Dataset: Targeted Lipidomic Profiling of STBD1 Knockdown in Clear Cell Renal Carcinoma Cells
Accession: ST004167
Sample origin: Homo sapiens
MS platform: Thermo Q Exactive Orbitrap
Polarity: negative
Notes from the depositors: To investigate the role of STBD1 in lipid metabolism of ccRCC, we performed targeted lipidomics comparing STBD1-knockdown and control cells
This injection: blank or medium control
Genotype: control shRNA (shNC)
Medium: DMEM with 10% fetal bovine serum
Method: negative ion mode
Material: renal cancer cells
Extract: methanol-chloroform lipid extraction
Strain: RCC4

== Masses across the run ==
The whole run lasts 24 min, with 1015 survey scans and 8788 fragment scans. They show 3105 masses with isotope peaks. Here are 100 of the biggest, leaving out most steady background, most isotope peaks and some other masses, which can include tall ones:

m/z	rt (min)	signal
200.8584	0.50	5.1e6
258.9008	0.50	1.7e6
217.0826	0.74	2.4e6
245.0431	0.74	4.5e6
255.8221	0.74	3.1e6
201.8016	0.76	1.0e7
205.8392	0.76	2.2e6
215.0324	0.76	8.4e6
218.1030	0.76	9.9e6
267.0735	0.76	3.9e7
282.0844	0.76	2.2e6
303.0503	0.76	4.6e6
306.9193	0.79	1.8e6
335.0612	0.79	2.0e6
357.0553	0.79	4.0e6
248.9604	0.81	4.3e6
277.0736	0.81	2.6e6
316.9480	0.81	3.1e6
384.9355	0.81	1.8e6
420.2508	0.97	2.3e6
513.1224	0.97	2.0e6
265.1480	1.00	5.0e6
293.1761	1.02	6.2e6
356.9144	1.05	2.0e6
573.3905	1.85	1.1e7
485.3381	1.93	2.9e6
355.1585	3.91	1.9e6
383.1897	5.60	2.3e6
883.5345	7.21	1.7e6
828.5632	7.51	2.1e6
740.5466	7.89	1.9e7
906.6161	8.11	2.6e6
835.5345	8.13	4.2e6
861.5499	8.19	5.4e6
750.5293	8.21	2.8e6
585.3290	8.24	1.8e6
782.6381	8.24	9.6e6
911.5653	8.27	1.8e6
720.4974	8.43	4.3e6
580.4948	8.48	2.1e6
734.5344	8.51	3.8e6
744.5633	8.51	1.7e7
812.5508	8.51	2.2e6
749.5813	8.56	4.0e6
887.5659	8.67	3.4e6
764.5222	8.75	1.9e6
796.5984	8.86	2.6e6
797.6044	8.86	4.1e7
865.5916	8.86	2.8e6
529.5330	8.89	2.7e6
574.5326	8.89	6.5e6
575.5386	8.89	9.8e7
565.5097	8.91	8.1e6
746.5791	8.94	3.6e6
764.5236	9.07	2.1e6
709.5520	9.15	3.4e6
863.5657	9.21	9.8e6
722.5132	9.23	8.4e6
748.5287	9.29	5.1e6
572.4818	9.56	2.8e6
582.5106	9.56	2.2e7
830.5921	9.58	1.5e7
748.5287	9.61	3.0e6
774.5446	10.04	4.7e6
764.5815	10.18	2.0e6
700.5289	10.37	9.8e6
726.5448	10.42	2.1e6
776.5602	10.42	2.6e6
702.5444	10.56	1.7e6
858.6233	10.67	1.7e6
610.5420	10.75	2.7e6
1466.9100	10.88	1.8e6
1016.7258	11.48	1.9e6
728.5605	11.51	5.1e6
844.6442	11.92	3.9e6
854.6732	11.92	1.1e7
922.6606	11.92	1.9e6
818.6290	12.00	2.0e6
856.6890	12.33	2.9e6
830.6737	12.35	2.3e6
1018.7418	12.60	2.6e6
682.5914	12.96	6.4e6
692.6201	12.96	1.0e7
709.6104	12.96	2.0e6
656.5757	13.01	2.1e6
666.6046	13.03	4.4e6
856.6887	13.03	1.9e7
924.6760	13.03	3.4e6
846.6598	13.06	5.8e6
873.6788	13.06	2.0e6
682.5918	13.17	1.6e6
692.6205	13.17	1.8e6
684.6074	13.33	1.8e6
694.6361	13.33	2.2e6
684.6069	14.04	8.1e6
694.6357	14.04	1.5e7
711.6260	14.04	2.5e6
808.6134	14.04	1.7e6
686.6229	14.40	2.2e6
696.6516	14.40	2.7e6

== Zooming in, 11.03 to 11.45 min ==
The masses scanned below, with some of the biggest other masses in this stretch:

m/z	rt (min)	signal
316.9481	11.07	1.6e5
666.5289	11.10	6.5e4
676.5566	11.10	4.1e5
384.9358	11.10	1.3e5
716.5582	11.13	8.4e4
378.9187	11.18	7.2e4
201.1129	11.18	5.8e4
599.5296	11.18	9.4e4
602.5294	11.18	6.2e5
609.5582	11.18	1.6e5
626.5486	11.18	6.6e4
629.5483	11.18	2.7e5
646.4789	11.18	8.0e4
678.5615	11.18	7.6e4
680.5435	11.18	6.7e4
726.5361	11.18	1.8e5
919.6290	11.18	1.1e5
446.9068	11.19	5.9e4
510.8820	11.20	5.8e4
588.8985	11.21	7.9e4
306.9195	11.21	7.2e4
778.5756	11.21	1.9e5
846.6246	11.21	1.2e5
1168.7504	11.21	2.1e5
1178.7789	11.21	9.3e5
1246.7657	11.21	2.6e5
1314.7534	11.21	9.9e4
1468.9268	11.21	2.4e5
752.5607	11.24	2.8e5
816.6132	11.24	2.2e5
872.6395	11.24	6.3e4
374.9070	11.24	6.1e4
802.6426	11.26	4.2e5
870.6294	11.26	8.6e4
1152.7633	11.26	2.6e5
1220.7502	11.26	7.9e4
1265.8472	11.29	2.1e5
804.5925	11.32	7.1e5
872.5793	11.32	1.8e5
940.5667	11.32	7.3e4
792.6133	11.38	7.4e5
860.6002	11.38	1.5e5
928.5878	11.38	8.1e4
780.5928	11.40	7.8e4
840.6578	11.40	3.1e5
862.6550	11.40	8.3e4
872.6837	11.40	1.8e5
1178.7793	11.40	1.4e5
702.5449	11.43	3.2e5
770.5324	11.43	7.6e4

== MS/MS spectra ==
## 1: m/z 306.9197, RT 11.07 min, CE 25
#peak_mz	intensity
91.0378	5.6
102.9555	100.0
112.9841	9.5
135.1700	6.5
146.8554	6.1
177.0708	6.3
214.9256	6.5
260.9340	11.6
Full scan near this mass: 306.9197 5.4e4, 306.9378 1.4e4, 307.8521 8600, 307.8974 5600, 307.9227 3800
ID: Reads as inorganic or metal-containing ion. Estimated probability 0.80.

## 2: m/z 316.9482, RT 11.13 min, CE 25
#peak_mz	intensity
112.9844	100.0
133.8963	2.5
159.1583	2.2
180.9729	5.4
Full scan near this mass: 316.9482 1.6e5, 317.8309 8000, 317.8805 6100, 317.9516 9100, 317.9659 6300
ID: Reads as inorganic or metal-containing ion. Estimated probability 0.65.

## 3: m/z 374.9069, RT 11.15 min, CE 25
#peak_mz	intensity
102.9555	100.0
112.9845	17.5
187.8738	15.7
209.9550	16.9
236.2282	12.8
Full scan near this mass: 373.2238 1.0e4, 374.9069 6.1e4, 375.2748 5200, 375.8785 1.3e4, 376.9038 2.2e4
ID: Reads as inorganic or metal-containing ion. Estimated probability 0.65.

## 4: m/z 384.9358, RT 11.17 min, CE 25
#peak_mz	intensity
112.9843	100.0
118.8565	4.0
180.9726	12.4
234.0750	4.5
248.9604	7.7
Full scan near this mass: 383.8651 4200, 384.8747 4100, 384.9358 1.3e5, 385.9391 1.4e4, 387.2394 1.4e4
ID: Probably not a sample metabolite as such: salt cluster ion, C6O6F9Na2-. Estimated probability 0.96.

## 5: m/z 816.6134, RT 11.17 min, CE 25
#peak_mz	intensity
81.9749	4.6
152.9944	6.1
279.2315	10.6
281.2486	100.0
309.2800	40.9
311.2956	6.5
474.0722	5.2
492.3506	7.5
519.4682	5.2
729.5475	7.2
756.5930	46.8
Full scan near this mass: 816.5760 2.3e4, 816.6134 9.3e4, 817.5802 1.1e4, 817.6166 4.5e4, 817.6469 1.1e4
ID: Losses from the precursor: C2H4O2 to 756.5930. Tentatively the lipid PC O-36:2 (C44H86NO7P, [M+HCOO]-). Estimated probability 0.51.

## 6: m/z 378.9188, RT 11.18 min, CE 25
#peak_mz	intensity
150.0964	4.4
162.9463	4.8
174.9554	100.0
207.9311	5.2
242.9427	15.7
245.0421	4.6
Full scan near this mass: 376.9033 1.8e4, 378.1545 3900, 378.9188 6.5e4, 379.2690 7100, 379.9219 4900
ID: Reads as inorganic or metal-containing ion. Estimated probability 0.65.

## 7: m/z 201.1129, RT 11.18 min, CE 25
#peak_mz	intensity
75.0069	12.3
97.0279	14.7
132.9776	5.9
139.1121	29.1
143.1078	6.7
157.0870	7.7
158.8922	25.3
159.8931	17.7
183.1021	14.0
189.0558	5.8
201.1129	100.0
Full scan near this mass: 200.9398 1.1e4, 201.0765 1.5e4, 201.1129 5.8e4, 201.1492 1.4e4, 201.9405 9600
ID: Losses from the precursor: H2O to 183.1021. Tentative composition C10H17O4-. This spectrum alone may not be enough to confirm it.

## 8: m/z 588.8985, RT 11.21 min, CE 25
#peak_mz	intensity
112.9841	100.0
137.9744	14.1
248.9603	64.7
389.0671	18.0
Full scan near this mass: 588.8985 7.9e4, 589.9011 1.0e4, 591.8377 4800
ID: Reads as inorganic or metal-containing ion. Estimated probability 0.65.

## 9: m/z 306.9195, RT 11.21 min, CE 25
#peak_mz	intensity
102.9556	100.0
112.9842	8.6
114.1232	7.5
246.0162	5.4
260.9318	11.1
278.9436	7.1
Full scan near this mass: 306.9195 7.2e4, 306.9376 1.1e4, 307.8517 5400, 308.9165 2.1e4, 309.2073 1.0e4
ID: Reads as inorganic or metal-containing ion. Estimated probability 0.80.

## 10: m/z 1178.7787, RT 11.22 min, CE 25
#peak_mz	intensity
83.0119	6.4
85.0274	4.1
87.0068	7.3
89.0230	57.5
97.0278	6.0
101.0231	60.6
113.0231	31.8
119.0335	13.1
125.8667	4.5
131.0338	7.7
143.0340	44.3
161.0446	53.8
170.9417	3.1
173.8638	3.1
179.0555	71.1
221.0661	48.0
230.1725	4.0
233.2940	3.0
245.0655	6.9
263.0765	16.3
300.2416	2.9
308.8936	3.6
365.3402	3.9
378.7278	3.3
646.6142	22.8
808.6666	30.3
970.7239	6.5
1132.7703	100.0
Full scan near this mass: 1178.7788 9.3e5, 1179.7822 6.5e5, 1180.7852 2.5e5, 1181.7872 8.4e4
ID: The ion is C61H112NO20-. Estimated probability 0.98. Class: Sphingolipids.

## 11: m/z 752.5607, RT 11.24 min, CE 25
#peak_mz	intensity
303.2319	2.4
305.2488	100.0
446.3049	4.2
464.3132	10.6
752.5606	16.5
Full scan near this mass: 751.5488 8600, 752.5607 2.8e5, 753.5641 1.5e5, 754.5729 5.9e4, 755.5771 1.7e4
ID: Likely formula C43H80NO7P ([M-H]-, ion C43H79NO7P-). Estimated probability 0.99. Class: Glycerophospholipids.

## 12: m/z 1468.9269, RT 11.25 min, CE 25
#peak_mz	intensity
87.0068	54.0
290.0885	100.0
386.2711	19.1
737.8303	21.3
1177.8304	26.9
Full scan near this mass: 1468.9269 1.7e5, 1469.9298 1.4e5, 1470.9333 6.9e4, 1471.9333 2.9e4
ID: Tentative composition C73H134N3O26-. This scan alone may not settle the call. Estimated probability 0.77.

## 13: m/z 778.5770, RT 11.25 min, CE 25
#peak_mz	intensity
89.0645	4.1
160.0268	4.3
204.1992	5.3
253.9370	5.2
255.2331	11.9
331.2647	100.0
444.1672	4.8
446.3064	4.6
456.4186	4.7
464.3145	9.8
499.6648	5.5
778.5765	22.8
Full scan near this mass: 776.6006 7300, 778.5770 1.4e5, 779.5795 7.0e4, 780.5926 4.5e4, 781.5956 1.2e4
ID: Lipid PE O-40:5 (C45H82NO7P, [M-H]-); chains and positions are not fixed. Estimated probability 0.95.

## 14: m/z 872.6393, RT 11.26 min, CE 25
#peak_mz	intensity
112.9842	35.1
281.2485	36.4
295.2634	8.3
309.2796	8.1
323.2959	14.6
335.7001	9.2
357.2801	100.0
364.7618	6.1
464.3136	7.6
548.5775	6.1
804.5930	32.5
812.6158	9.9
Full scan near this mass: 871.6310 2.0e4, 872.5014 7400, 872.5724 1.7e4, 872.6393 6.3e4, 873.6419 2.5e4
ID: PC 39:2, C47H90NO8P, [M+HCOO]-; phosphatidylcholine by its class-specific fragments. Sum composition; the individual chains are not resolved.

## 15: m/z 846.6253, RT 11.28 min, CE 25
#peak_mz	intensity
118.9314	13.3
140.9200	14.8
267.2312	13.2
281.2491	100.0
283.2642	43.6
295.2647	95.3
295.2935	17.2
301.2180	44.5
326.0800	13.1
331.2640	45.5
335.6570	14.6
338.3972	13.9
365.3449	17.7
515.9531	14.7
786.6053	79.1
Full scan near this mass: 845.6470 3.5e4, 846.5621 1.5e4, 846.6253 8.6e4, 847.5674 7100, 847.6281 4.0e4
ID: Level 3: PC 18:0_19:1 | C45H88NO8P | [M+HCOO]-.

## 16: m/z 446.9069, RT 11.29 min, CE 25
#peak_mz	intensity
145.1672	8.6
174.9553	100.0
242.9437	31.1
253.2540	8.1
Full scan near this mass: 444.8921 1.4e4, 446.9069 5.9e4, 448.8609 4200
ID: Reads as inorganic or metal-containing ion. Estimated probability 0.65.

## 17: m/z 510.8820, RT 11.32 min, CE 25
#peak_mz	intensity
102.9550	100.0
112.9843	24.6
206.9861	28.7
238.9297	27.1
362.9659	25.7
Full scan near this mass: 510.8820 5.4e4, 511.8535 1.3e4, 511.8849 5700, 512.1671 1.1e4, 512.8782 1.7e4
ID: Reads as inorganic or metal-containing ion. Estimated probability 0.65.

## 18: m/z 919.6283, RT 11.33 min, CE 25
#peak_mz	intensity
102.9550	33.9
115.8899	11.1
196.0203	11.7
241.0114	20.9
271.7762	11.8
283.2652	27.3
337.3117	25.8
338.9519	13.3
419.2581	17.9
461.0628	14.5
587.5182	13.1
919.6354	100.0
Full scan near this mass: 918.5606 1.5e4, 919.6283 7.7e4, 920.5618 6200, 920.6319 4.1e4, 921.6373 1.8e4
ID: phosphatidylinositol; PI 18:0_22:1; C49H93O13P; [M-H]-. Chain lengths come from the fragments; sn-positions and double-bond positions are open.

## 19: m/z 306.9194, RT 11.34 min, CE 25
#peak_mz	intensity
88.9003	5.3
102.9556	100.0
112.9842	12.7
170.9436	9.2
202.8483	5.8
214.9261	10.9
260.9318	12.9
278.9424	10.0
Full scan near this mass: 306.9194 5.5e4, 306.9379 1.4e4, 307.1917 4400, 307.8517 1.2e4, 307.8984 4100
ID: Reads as inorganic or metal-containing ion. Estimated probability 0.80.

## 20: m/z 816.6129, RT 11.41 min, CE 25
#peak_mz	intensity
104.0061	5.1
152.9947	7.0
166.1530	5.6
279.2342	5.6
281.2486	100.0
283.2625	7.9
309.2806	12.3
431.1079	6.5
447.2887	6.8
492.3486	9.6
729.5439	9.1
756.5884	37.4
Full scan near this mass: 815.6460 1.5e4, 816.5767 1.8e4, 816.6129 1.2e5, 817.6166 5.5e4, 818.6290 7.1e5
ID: Tentatively the lipid PC O-36:2 (C44H86NO7P, [M+HCOO]-). Estimated probability 0.51.

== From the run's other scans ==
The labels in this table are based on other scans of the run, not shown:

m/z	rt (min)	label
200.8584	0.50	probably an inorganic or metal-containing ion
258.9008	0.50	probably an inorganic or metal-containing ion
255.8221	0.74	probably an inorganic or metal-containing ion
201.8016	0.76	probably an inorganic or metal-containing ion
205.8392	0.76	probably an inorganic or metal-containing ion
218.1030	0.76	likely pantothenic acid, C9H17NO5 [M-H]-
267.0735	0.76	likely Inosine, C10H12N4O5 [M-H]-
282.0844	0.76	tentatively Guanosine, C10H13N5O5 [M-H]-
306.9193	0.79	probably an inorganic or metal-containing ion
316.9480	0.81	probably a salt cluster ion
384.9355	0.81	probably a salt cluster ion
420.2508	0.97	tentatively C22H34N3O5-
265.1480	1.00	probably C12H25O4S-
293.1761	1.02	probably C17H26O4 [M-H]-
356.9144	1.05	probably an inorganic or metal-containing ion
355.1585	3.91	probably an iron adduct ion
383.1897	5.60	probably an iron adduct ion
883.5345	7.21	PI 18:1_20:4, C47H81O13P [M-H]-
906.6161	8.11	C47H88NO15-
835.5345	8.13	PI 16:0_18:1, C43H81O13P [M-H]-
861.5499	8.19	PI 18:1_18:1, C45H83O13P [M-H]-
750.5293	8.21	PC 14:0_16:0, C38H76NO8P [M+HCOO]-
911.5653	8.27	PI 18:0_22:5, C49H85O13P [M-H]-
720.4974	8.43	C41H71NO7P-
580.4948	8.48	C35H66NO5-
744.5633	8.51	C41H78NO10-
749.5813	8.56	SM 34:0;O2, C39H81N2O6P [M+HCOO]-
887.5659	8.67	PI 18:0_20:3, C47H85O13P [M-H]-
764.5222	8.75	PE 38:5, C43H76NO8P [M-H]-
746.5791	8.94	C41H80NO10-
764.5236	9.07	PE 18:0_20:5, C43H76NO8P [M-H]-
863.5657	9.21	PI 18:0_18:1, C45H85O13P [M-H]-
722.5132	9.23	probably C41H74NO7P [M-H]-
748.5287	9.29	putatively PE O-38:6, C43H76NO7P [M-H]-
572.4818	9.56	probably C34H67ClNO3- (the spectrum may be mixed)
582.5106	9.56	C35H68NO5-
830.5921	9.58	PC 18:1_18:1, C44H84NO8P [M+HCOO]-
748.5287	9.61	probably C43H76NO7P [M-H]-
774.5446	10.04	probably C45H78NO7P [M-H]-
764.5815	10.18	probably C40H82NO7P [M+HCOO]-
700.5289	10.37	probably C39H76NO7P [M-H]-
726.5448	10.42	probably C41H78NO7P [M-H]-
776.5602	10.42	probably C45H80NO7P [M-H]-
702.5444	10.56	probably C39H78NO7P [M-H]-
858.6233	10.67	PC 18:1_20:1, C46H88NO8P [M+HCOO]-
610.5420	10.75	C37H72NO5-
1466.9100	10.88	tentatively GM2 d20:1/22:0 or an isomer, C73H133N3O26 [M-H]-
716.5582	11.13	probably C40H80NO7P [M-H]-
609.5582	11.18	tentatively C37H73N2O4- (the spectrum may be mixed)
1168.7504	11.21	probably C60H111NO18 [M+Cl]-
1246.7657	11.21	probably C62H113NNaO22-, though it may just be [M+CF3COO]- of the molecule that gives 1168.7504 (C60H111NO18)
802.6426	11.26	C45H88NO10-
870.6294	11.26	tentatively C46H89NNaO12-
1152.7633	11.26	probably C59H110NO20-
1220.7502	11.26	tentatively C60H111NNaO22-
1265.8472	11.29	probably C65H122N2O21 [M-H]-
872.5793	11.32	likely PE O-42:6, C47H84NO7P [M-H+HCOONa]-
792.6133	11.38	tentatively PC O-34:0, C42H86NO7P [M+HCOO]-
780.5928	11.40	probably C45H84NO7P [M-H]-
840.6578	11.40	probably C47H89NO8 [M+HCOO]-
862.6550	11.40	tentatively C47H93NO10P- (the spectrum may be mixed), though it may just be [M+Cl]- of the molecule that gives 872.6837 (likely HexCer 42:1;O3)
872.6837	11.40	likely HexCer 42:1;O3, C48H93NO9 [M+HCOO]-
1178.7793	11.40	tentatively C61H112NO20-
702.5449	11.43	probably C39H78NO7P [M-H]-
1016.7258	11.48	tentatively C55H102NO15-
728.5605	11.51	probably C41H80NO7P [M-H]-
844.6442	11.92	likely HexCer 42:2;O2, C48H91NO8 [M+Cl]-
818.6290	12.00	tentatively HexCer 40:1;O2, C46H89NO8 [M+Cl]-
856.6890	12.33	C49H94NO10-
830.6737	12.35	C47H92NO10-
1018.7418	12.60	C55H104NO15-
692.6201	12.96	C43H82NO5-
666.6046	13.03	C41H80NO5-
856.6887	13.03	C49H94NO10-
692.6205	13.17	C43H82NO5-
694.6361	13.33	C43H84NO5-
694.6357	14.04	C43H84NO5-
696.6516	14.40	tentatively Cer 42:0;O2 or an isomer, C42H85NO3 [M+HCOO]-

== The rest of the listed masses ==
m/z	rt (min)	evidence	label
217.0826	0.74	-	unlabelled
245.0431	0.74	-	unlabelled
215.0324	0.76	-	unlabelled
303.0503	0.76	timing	probably [M+Cl]- of the molecule that gives 267.0735 (likely Inosine)
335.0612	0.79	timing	probably [M-H+HCOONa]- of the molecule that gives 267.0735 (likely Inosine)
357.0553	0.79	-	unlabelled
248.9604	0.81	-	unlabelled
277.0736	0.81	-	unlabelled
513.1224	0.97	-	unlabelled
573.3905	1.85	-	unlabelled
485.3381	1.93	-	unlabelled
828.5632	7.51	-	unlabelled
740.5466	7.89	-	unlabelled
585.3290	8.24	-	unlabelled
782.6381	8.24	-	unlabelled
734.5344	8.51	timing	probably [M+Cl]- of the molecule that gives 744.5633 (C40H77NO8)
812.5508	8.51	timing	probably [M+HCOO+HCOONa]- of the molecule that gives 744.5633 (C40H77NO8)
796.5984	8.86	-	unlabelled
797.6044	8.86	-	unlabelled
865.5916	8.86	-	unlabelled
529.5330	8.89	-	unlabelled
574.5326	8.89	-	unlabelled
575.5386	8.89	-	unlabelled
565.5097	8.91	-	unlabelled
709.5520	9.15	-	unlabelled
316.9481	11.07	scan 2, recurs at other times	probably an inorganic or metal-containing ion (perhaps background, or a peak's tail)
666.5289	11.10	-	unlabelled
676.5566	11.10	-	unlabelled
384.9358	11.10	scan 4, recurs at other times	probably a salt cluster ion (perhaps background, or a peak's tail)
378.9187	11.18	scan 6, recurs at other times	probably an inorganic or metal-containing ion (perhaps background, or a peak's tail)
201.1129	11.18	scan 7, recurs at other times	tentatively C10H17O4- (perhaps background, or a peak's tail)
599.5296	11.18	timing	probably [M+Cl]- of the molecule that gives 609.5582 (tentatively C36H72N2O2)
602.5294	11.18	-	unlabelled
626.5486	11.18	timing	probably [M+NO3]- of the molecule that gives 609.5582 (tentatively C36H72N2O2)
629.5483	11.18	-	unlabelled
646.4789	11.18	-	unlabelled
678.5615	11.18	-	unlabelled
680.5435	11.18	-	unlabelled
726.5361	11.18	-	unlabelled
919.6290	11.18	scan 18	PI 18:0_22:1, C49H93O13P [M-H]-
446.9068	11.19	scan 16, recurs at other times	probably an inorganic or metal-containing ion (perhaps background, or a peak's tail)
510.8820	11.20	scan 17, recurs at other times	probably an inorganic or metal-containing ion (perhaps background, or a peak's tail)
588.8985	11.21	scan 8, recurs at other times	probably an inorganic or metal-containing ion (perhaps background, or a peak's tail)
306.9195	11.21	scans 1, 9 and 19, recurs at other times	probably an inorganic or metal-containing ion (perhaps background, or a peak's tail)
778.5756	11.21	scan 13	PE O-40:5, C45H82NO7P [M-H]-
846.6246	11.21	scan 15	PC 18:0_19:1, C45H88NO8P [M+HCOO]-
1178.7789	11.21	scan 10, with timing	probably [M+HCOO]- of the molecule that gives 1168.7504 (C60H111NO18)
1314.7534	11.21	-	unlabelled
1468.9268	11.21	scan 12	tentatively C73H134N3O26-
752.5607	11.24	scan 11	probably C43H80NO7P [M-H]-
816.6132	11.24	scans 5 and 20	tentatively PC O-36:2, C44H86NO7P [M+HCOO]-
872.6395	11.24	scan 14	PC 39:2, C47H90NO8P [M+HCOO]-
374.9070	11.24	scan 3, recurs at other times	probably an inorganic or metal-containing ion (perhaps background, or a peak's tail)
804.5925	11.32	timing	probably [M-H]- of the molecule that gives 872.5793 (likely PE O-42:6)
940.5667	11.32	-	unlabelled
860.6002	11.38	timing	probably [M+HCOO+HCOONa]- of the molecule that gives 792.6133 (tentatively PC O-34:0)
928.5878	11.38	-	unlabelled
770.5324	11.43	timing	probably [M-H+HCOONa]- of the molecule that gives 702.5449 (C39H78NO7P)
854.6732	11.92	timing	probably [M+HCOO]- of the molecule that gives 844.6442 (likely HexCer 42:2;O2)
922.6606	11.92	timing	probably [M+CF3COO]- of the molecule that gives 844.6442 (likely HexCer 42:2;O2)
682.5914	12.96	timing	probably [M+Cl]- of the molecule that gives 692.6201 (C42H81NO3)
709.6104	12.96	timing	probably [M+NO3]- of the molecule that gives 692.6201 (C42H81NO3)
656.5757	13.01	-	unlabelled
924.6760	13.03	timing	probably [M+HCOO+HCOONa]- of the molecule that gives 856.6887 (C48H93NO8)
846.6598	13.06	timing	probably [M+Cl]- of the molecule that gives 856.6887 (C48H93NO8)
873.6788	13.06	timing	probably [M+NO3]- of the molecule that gives 856.6887 (C48H93NO8)
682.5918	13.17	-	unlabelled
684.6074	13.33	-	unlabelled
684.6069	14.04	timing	probably [M+Cl]- of the molecule that gives 694.6357 (C42H83NO3)
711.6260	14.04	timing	probably [M+NO3]- of the molecule that gives 694.6357 (C42H83NO3)
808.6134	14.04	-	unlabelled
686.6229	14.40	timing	probably [M+Cl]- of the molecule that gives 696.6516 (tentatively Cer 42:0;O2 or an isomer)

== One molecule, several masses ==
- At 0.76 min, 3 masses probably come from one molecule, likely Inosine (C10H12N4O5): 267.0735 [M-H]-, 303.0503 [M+Cl]- and 335.0612 [M-H+HCOONa]-.
- At 8.51 min, 3 masses probably come from one molecule, C40H77NO8: 744.5633 [M+HCOO]-, 734.5344 [M+Cl]- and 812.5508 [M+HCOO+HCOONa]-.
- At 11.18 min, 3 masses probably come from one molecule, C36H72N2O2: 609.5582 [M+HCOO]-, 599.5296 [M+Cl]- and 626.5486 [M+NO3]-.
- At 11.21 min, 2 masses probably come from one molecule, C60H111NO18: 1168.7504 [M+Cl]- and 1178.7789 [M+HCOO]-.
- At 11.32 min, 2 masses probably come from one molecule, likely PE O-42:6 (C47H84NO7P): 872.5793 [M-H+HCOONa]- and 804.5925 [M-H]-.
- At 11.38 min, 2 masses probably come from one molecule, tentatively PC O-34:0 (C42H86NO7P): 792.6133 [M+HCOO]- and 860.6002 [M+HCOO+HCOONa]-.
- At 11.43 min, 2 masses probably come from one molecule, C39H78NO7P: 702.5449 [M-H]- and 770.5324 [M-H+HCOONa]-.
- At 11.92 min, 3 masses probably come from one molecule, likely HexCer 42:2;O2 (C48H91NO8): 844.6442 [M+Cl]-, 854.6732 [M+HCOO]- and 922.6606 [M+CF3COO]-.
- At 12.96 min, 3 masses probably come from one molecule, C42H81NO3: 692.6201 [M+HCOO]-, 682.5914 [M+Cl]- and 709.6104 [M+NO3]-.
- At 13.03 min, 4 masses probably come from one molecule, C48H93NO8: 856.6887 [M+HCOO]-, 846.6598 [M+Cl]-, 873.6788 [M+NO3]- and 924.6760 [M+HCOO+HCOONa]-.
- At 14.04 min, 3 masses probably come from one molecule, C42H83NO3: 694.6357 [M+HCOO]-, 684.6069 [M+Cl]- and 711.6260 [M+NO3]-.
- At 14.40 min, 2 masses probably come from one molecule, tentatively Cer 42:0;O2 or an isomer (C42H85NO3): 696.6516 [M+HCOO]- and 686.6229 [M+Cl]-.